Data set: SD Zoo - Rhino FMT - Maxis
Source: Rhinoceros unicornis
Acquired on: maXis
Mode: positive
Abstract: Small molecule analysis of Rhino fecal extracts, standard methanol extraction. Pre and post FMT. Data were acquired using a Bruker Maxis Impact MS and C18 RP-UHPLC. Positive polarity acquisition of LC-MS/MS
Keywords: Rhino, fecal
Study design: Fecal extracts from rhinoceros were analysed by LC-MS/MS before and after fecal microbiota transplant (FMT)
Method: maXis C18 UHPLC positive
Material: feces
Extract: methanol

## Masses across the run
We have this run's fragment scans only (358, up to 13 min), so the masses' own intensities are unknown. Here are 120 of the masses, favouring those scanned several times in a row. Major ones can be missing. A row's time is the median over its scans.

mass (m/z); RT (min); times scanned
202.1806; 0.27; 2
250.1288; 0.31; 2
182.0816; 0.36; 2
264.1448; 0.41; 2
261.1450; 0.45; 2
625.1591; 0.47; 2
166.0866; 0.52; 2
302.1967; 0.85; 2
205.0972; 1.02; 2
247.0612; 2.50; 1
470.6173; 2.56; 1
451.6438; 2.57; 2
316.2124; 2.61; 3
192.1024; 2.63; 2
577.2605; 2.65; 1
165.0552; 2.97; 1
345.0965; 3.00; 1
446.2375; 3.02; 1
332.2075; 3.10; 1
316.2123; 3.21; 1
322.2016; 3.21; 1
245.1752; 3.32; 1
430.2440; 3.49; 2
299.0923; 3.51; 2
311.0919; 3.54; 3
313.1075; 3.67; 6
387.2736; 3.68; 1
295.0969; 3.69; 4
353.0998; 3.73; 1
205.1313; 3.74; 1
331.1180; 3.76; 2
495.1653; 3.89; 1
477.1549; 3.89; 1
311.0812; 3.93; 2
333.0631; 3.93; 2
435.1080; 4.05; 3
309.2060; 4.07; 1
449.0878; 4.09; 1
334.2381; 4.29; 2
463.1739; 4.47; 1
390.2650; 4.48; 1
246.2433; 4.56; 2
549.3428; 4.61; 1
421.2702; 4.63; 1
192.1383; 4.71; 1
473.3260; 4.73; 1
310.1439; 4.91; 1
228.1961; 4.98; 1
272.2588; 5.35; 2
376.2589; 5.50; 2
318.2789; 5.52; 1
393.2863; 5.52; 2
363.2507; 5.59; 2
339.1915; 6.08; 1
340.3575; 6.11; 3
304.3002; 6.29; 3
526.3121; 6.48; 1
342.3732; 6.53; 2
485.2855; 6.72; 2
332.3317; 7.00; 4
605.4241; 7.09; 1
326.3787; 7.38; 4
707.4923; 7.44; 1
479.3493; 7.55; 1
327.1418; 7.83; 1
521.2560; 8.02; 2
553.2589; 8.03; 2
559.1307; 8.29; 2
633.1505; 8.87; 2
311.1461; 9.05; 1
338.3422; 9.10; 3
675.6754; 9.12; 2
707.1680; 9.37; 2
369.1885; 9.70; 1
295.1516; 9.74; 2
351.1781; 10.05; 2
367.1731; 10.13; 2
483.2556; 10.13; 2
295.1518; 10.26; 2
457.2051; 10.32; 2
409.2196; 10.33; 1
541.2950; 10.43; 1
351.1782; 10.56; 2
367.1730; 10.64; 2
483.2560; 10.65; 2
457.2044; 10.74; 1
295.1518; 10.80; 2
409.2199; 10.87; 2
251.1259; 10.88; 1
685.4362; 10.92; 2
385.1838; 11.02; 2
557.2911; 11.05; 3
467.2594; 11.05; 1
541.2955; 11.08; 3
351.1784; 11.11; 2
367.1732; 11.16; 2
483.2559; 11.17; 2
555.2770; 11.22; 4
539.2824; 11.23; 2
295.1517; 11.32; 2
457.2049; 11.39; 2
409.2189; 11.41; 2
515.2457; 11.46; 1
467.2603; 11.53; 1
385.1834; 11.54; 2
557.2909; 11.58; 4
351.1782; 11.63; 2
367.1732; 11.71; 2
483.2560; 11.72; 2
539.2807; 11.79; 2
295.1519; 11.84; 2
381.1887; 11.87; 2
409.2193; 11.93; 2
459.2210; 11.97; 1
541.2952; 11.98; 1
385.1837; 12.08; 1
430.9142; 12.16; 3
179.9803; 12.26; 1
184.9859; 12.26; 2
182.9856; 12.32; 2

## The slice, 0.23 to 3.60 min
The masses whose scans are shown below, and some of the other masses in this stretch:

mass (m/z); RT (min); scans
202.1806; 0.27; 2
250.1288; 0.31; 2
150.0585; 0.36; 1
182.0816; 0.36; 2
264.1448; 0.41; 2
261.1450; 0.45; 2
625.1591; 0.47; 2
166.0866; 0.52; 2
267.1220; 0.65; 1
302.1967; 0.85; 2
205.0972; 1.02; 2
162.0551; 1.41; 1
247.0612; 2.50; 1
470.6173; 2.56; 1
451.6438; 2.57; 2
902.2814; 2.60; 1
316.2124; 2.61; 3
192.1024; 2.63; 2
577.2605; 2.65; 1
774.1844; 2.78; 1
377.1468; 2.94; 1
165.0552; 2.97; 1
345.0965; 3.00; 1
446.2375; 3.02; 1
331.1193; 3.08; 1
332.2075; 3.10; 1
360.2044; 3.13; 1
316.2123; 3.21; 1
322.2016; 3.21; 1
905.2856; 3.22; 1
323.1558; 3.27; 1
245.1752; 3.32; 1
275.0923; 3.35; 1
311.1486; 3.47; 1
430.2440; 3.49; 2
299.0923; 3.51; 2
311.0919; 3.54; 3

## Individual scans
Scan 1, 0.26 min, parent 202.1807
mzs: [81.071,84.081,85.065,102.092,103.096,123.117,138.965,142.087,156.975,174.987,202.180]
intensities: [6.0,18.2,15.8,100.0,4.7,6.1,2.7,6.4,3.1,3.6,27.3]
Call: Level 2: 4-Hydroxy-1-(2-hydroxyethyl)-2,2,6,6-tetramethylpiperidine | C11H23NO2 | [M+H]+ | CC1(C)CC(O)CC(C)(C)N1CCO.
Annotated peaks:
202.180 C11H24NO2+ precursor
123.117 C9H15+
102.092 C5H12NO+
85.065 C5H9O+
84.081 C5H10N+ tetrahydropyridinium (piperidine type)
81.071 C6H9+

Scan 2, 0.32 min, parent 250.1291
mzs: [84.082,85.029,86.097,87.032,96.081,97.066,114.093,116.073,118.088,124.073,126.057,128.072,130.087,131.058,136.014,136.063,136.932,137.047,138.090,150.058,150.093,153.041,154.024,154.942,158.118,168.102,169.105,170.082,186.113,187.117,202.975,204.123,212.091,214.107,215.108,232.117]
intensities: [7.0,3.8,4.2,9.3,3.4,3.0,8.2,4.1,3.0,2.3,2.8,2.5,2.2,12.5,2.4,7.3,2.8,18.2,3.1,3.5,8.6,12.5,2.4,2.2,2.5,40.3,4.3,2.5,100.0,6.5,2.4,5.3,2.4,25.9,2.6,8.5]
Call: C10H20NO6+; most likely C10H19NO6 as [M+H]+. No structure assigned.
Annotated peaks:
232.117 C10H18NO5+
214.107 C10H16NO4+
204.123 C9H18NO4+
186.113 C9H16NO3+
168.102 C9H14NO2+
153.041 C4H9O6+
150.093 C9H12NO+
114.093 C6H12NO+
86.097 C5H12N+
84.082 C5H10N+

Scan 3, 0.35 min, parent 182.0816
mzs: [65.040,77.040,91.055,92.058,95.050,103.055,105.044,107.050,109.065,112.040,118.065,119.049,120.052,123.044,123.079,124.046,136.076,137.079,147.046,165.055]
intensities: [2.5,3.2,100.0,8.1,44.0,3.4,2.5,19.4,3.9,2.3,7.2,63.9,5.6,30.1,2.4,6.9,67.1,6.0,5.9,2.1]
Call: Tyrosine, C9H11NO3, [M+H]+, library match (level 2). SMILES NC(Cc1ccc(O)cc1)C(=O)O.
Annotated peaks:
165.055 C9H9O3+
147.046 C9H7O2+
136.076 C8H10NO+ tyrosine immonium
119.049 C8H7O+
118.065 C8H8N+
109.065 C7H9O+ (*Cc1ccc(O)cc1)
107.050 C7H7O+ hydroxybenzyl
103.055 C8H7+
95.050 C6H7O+ (*c1ccc(O)cc1)
91.055 C7H7+ benzyl/tropylium
77.040 C6H5+ phenyl
65.040 C5H5+

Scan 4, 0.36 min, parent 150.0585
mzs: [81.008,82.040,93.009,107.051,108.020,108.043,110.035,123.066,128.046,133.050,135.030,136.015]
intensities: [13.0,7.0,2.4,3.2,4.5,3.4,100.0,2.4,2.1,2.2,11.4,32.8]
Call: Best ion formula, uncertain: C5H12NO2S+. Much of the strong signal is not assigned to this ion.

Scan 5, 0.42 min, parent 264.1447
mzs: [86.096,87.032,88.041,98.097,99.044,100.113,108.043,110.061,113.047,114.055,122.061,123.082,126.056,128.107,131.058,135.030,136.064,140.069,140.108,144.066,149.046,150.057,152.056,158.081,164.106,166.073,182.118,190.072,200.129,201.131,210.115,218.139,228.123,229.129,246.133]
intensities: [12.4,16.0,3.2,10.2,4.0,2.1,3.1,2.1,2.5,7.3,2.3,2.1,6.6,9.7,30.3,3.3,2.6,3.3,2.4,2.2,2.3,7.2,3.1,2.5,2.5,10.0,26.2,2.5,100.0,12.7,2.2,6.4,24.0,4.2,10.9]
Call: C11H22NO6+; most likely C11H21NO6 as [M+H]+. No structure assigned.
Candidates for C11H21NO6 [M+H]+, with the chance of each:
CC(C)CC(NCC(=O)C(O)C(O)CO)C(=O)O: 19%
CC(C)CC(NCC1(O)OCC(O)C1O)C(=O)O (in silico): 16%
not listed: 65%
Annotated peaks:
246.133 C11H20NO5+
228.123 C11H18NO4+
218.139 C10H20NO4+
200.129 C10H18NO3+
182.118 C10H16NO2+
128.107 C7H14NO+
126.056 C6H8NO2+
114.055 C5H8NO2+
99.044 C5H7O2+
98.097 C6H12N+
86.096 C5H12N+

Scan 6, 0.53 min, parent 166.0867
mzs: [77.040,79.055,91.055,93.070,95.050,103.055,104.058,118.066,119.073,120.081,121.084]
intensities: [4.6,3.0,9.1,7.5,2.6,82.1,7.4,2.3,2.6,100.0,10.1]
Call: [M+H]+, C9H11NO2, NC(Cc1ccccc1)C(=O)O, Phenylalanine [level 2] Isomers are not excluded.
Annotated peaks:
120.081 C8H10N+ phenylalanine immonium
118.066 C8H8N+
103.055 C8H7+
95.050 C6H7O+
93.070 C7H9+ (*Cc1ccccc1)
91.055 C7H7+ benzyl/tropylium
79.055 C6H7+ (*c1ccccc1)

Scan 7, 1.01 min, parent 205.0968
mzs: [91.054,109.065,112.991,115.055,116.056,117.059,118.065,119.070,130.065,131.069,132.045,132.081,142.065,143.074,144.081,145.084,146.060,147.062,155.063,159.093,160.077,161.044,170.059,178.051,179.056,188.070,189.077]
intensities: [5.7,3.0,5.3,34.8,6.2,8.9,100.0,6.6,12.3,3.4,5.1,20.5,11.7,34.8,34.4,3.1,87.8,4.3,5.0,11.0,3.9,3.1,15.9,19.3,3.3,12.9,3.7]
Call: Neutral formula C11H12N2O2 ([M+H]+); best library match Tryptophan, SMILES NC(Cc1c[nH]c2ccccc12)C(=O)O. A positional isomer or stereoisomer could give the same spectrum.
Annotated peaks:
188.070 C11H10NO2+
170.059 C11H8NO+
159.093 C10H11N2+ tryptophan immonium
146.060 C9H8NO+
144.081 C10H10N+
142.065 C10H8N+
132.081 C9H10N+ (*Cc1c[nH]c2ccccc12)
130.065 C9H8N+ indolylmethyl (quinolinium)
118.065 C8H8N+ (*c1c[nH]c2ccccc12)
115.055 C9H7+
91.054 C7H7+

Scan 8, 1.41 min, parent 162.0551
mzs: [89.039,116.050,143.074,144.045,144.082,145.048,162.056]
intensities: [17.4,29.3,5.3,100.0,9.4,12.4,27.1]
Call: C9H8NO2+; most likely C9H7NO2 as [M+H]+. No structure assigned.
Candidates for C9H7NO2 [M+H]+, with the chance of each:
2,4-Quinolinediol, Oc1cc(O)c2ccccc2n1: 22%
2,8-Quinolinediol, O=c1ccc2cccc(O)c2[nH]1: 6%
quinoline-2,6-diol, Oc1ccc2nc(O)ccc2c1: 4%
7-hydroxy-1H-quinolin-2-one, O=c1ccc2ccc(O)cc2[nH]1: 4%
not listed: 64%
Annotated peaks:
162.056 C9H8NO2+ precursor
144.045 C9H6NO+
116.050 C8H6N+
89.039 C7H5+

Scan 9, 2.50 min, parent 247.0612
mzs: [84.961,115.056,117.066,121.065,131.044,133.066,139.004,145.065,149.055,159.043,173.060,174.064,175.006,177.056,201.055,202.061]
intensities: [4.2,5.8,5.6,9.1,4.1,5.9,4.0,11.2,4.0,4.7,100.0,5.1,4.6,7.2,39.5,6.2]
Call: C13H11O5+; most likely C13H10O5 as [M+H]+. No structure assigned.
Annotated peaks:
201.055 C12H9O3+
177.056 C10H9O3+
173.060 C11H9O2+
159.043 C10H7O2+
145.065 C10H9O+
133.066 C9H9O+
115.056 C9H7+

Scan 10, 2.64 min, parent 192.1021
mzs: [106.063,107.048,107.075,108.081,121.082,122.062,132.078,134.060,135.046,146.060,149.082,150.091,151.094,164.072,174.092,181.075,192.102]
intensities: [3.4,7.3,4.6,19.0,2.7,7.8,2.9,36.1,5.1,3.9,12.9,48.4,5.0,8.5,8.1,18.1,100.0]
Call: Ion formula C11H14NO2+; adduct and structure open.
Annotated peaks:
192.102 C11H14NO2+ precursor
174.092 C11H12NO+
164.072 C9H10NO2+
150.091 C9H12NO+
146.060 C9H8NO+
134.060 C8H8NO+
122.062 C7H8NO+
108.081 C7H10N+
107.048 C7H7O+

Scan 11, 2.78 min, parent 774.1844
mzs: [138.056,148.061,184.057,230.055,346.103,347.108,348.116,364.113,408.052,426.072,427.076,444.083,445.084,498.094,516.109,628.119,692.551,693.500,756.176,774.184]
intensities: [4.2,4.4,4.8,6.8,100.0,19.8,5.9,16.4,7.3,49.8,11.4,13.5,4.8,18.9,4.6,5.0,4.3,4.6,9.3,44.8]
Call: Tentatively CC(OP(=O)(O)OCC(O)C(O)C(O)Cn1c2cc(=O)ccc-2cc2c(O)nc(O)nc21)C(=O)NC(CCC(=O)NC(CCC(=O)O)C(=O)O)C(=O)O (C29H36N5O18P, [M+H]+).
Candidates for C29H36N5O18P [M+H]+, with the chance of each:
CC(OP(=O)(O)OCC(O)C(O)C(O)Cn1c2cc(=O)ccc-2cc2c(O)nc(O)nc21)C(=O)NC(CCC(=O)NC(CCC(=O)O)C(=O)O)C(=O)O: 56%
not listed: 44%
Annotated peaks:
774.184 C29H37N5O18P+ precursor
756.176 C29H35N5O17P+
184.057 C3H10N3O6+

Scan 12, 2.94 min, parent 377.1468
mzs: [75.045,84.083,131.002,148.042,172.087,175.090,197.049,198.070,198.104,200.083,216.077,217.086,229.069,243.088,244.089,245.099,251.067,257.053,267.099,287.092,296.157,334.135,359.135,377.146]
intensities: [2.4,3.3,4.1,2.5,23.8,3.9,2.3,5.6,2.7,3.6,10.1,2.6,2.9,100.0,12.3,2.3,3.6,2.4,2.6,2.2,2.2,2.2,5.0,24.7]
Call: Best structure, with high confidence: Riboflavin, Cc1cc2nc3c(=O)[nH]c(=O)nc-3n(CC(O)C(O)C(O)CO)c2cc1C (C17H20N4O6, [M+H]+).
Candidates for C17H20N4O6 [M+H]+, with the chance of each:
Riboflavin, Cc1cc2nc3c(=O)[nH]c(=O)nc-3n(CC(O)C(O)C(O)CO)c2cc1C: 93%
not listed: 7%
Annotated peaks:
377.146 C17H21N4O6+ precursor
359.135 C17H19N4O5+
216.077 C11H10N3O2+
172.087 C10H10N3+

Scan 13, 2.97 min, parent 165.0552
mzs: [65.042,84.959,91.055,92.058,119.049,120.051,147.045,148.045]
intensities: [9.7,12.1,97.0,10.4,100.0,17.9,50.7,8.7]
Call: Ion formula C9H9O3+; adduct and structure open. Likely class: Cinnamic acids and derivatives.
Annotated peaks:
147.045 C9H7O2+
119.049 C8H7O+
91.055 C7H7+

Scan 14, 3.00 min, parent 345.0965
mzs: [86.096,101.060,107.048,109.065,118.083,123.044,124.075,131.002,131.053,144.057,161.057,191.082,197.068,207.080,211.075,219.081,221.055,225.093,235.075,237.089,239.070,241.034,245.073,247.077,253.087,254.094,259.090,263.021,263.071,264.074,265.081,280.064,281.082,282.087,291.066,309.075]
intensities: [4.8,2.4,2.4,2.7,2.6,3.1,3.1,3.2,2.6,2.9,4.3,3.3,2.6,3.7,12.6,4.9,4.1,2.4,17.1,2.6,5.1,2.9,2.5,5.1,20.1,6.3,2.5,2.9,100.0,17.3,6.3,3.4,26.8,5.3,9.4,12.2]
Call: C18H17O7+; most likely C18H16O7 as [M+H]+. No structure assigned.
Annotated peaks:
309.075 C18H13O5+
291.066 C18H11O4+
281.082 C17H13O4+
263.071 C17H11O3+
253.087 C16H13O3+
247.077 C17H11O2+
239.070 C15H11O3+
235.075 C16H11O2+
219.081 C16H11O+
211.075 C14H11O2+

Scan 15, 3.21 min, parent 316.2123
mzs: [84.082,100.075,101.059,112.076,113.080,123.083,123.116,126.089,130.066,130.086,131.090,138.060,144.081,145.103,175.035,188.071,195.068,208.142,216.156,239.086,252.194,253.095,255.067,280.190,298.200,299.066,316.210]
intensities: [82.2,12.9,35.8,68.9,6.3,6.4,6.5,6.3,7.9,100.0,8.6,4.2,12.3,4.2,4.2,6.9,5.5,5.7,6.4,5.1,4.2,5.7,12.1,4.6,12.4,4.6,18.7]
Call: Best ion formula, uncertain: C16H30NO5+.
Annotated peaks:
316.210 C16H30NO5+ precursor
298.200 C16H28NO4+
280.190 C16H26NO3+
145.103 C11H13+
144.081 C10H10N+
130.086 C6H12NO2+
130.066 C9H8N+
123.116 C9H15+
112.076 C6H10NO+
101.059 C5H9O2+
100.075 C5H10NO+
84.082 C5H10N+

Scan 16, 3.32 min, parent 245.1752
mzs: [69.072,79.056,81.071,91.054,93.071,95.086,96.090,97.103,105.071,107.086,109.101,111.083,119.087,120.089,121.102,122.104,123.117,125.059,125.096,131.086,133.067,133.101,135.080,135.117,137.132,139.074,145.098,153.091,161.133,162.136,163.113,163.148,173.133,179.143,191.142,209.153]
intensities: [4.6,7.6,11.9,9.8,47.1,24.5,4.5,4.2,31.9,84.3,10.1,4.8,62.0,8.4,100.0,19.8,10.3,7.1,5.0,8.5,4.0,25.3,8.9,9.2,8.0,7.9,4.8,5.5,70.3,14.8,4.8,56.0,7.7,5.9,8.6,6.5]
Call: C13H25O4+; most likely C13H24O4 as [M+H]+. No structure assigned.
Annotated peaks:
209.153 C13H21O2+
179.143 C12H19O+
173.133 C13H17+
163.148 C12H19+
163.113 C11H15O+
161.133 C12H17+
137.132 C10H17+
135.117 C10H15+
133.101 C10H13+
131.086 C10H11+
125.096 C8H13O+
125.059 C7H9O2+
123.117 C9H15+
121.102 C9H13+
119.087 C9H11+
109.101 C8H13+
107.086 C8H11+
105.071 C8H9+
97.103 C7H13+
95.086 C7H11+
93.071 C7H9+
91.054 C7H7+
81.071 C6H9+
79.056 C6H7+

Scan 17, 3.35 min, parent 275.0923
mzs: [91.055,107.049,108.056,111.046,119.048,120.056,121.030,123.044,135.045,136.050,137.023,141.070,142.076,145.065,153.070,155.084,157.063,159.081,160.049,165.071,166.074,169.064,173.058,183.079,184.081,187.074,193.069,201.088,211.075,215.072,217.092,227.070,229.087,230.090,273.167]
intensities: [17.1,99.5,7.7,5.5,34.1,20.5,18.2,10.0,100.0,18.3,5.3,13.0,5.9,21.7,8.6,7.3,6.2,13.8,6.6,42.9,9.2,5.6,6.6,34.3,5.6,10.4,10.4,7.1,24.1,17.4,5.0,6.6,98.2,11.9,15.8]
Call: C15H15O5+; most likely C15H14O5 as [M+H]+. No structure assigned.
Candidates for C15H14O5 [M+H]+, with the chance of each:
O=C(O)C(Cc1ccc(O)cc1)c1cc(O)cc(O)c1 (in silico): 6%
3-(2,4-dihydroxyphenyl)-2-(4-hydroxyphenyl)propanoic acid, O=C(O)C(Cc1ccc(O)cc1O)c1ccc(O)cc1: 3%
O=C(O)C(Cc1cccc(O)c1)c1cc(O)cc(O)c1 (in silico): 3%
not listed: 88%
Annotated peaks:
229.087 C14H13O3+
227.070 C14H11O3+
215.072 C13H11O3+
211.075 C14H11O2+
187.074 C12H11O2+
169.064 C12H9O+
165.071 C13H9+
159.081 C11H11O+
153.070 C12H9+
145.065 C10H9O+
141.070 C11H9+
137.023 C7H5O3+
135.045 C8H7O2+
121.030 C7H5O2+
119.048 C8H7O+
111.046 C6H7O2+
107.049 C7H7O+
91.055 C7H7+

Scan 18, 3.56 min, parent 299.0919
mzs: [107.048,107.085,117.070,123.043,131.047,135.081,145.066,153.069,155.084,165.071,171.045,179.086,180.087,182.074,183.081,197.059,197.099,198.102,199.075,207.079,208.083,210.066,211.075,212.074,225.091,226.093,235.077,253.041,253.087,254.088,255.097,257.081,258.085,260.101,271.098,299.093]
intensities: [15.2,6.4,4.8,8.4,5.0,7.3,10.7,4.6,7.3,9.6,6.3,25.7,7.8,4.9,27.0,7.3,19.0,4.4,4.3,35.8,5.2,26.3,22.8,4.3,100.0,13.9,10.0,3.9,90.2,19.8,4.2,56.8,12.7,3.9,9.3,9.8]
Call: Ion formula C17H15O5+; adduct and structure open.
Annotated peaks:
299.093 C17H15O5+ precursor
271.098 C16H15O4+
257.081 C15H13O4+
253.087 C16H13O3+
235.077 C16H11O2+
225.091 C15H13O2+
211.075 C14H11O2+
207.079 C15H11O+
199.075 C13H11O2+
197.059 C13H9O2+
183.081 C13H11O+
179.086 C14H11+
171.045 C11H7O2+
165.071 C13H9+
145.066 C10H9O+
135.081 C9H11O+
117.070 C9H9+
107.048 C7H7O+

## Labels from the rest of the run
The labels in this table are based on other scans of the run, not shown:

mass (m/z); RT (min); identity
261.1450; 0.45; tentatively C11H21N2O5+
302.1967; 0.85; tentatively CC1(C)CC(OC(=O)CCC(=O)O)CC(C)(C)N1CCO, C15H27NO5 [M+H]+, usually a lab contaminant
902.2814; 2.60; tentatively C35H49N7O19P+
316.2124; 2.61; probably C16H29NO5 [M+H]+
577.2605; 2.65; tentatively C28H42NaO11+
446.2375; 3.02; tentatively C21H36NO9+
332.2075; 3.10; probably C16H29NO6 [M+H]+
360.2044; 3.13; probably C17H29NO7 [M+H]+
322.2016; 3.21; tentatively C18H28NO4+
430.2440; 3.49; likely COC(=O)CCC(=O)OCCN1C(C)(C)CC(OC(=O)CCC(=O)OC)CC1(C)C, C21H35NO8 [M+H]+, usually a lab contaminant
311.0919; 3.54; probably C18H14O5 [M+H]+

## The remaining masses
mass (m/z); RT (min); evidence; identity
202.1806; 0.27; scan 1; putatively 4-Hydroxy-1-(2-hydroxyethyl)-2,2,6,6-tetramethylpiperidine, C11H23NO2 [M+H]+, usually a lab contaminant
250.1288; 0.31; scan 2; probably C10H19NO6 [M+H]+
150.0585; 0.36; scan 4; tentatively C5H12NO2S+ (the spectrum may be mixed)
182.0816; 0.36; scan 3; putatively Tyrosine, C9H11NO3 [M+H]+
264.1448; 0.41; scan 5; probably C11H21NO6 [M+H]+
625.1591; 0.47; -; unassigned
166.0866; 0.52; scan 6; putatively Phenylalanine, C9H11NO2 [M+H]+
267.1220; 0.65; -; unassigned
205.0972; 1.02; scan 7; putatively Tryptophan, C11H12N2O2 [M+H]+
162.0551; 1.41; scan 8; probably C9H7NO2 [M+H]+
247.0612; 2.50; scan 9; probably C13H10O5 [M+H]+
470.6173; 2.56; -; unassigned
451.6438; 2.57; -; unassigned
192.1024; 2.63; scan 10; C11H14NO2+
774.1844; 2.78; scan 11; tentatively CC(OP(=O)(O)OCC(O)C(O)C(O)Cn1c2cc(=O)ccc-2cc2c(O)nc(O)nc21)C(=O)NC(CCC(=O)NC(CCC(=O)O)C(=O)O)C(=O)O, C29H36N5O18P [M+H]+
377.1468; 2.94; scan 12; Riboflavin, C17H20N4O6 [M+H]+
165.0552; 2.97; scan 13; C9H9O3+
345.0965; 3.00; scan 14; probably C18H16O7 [M+H]+
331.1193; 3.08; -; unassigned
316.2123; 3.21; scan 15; tentatively C16H30NO5+
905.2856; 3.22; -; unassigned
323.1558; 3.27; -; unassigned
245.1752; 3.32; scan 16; probably C13H24O4 [M+H]+
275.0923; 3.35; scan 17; probably C15H14O5 [M+H]+
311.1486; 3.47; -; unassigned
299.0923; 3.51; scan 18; C17H15O5+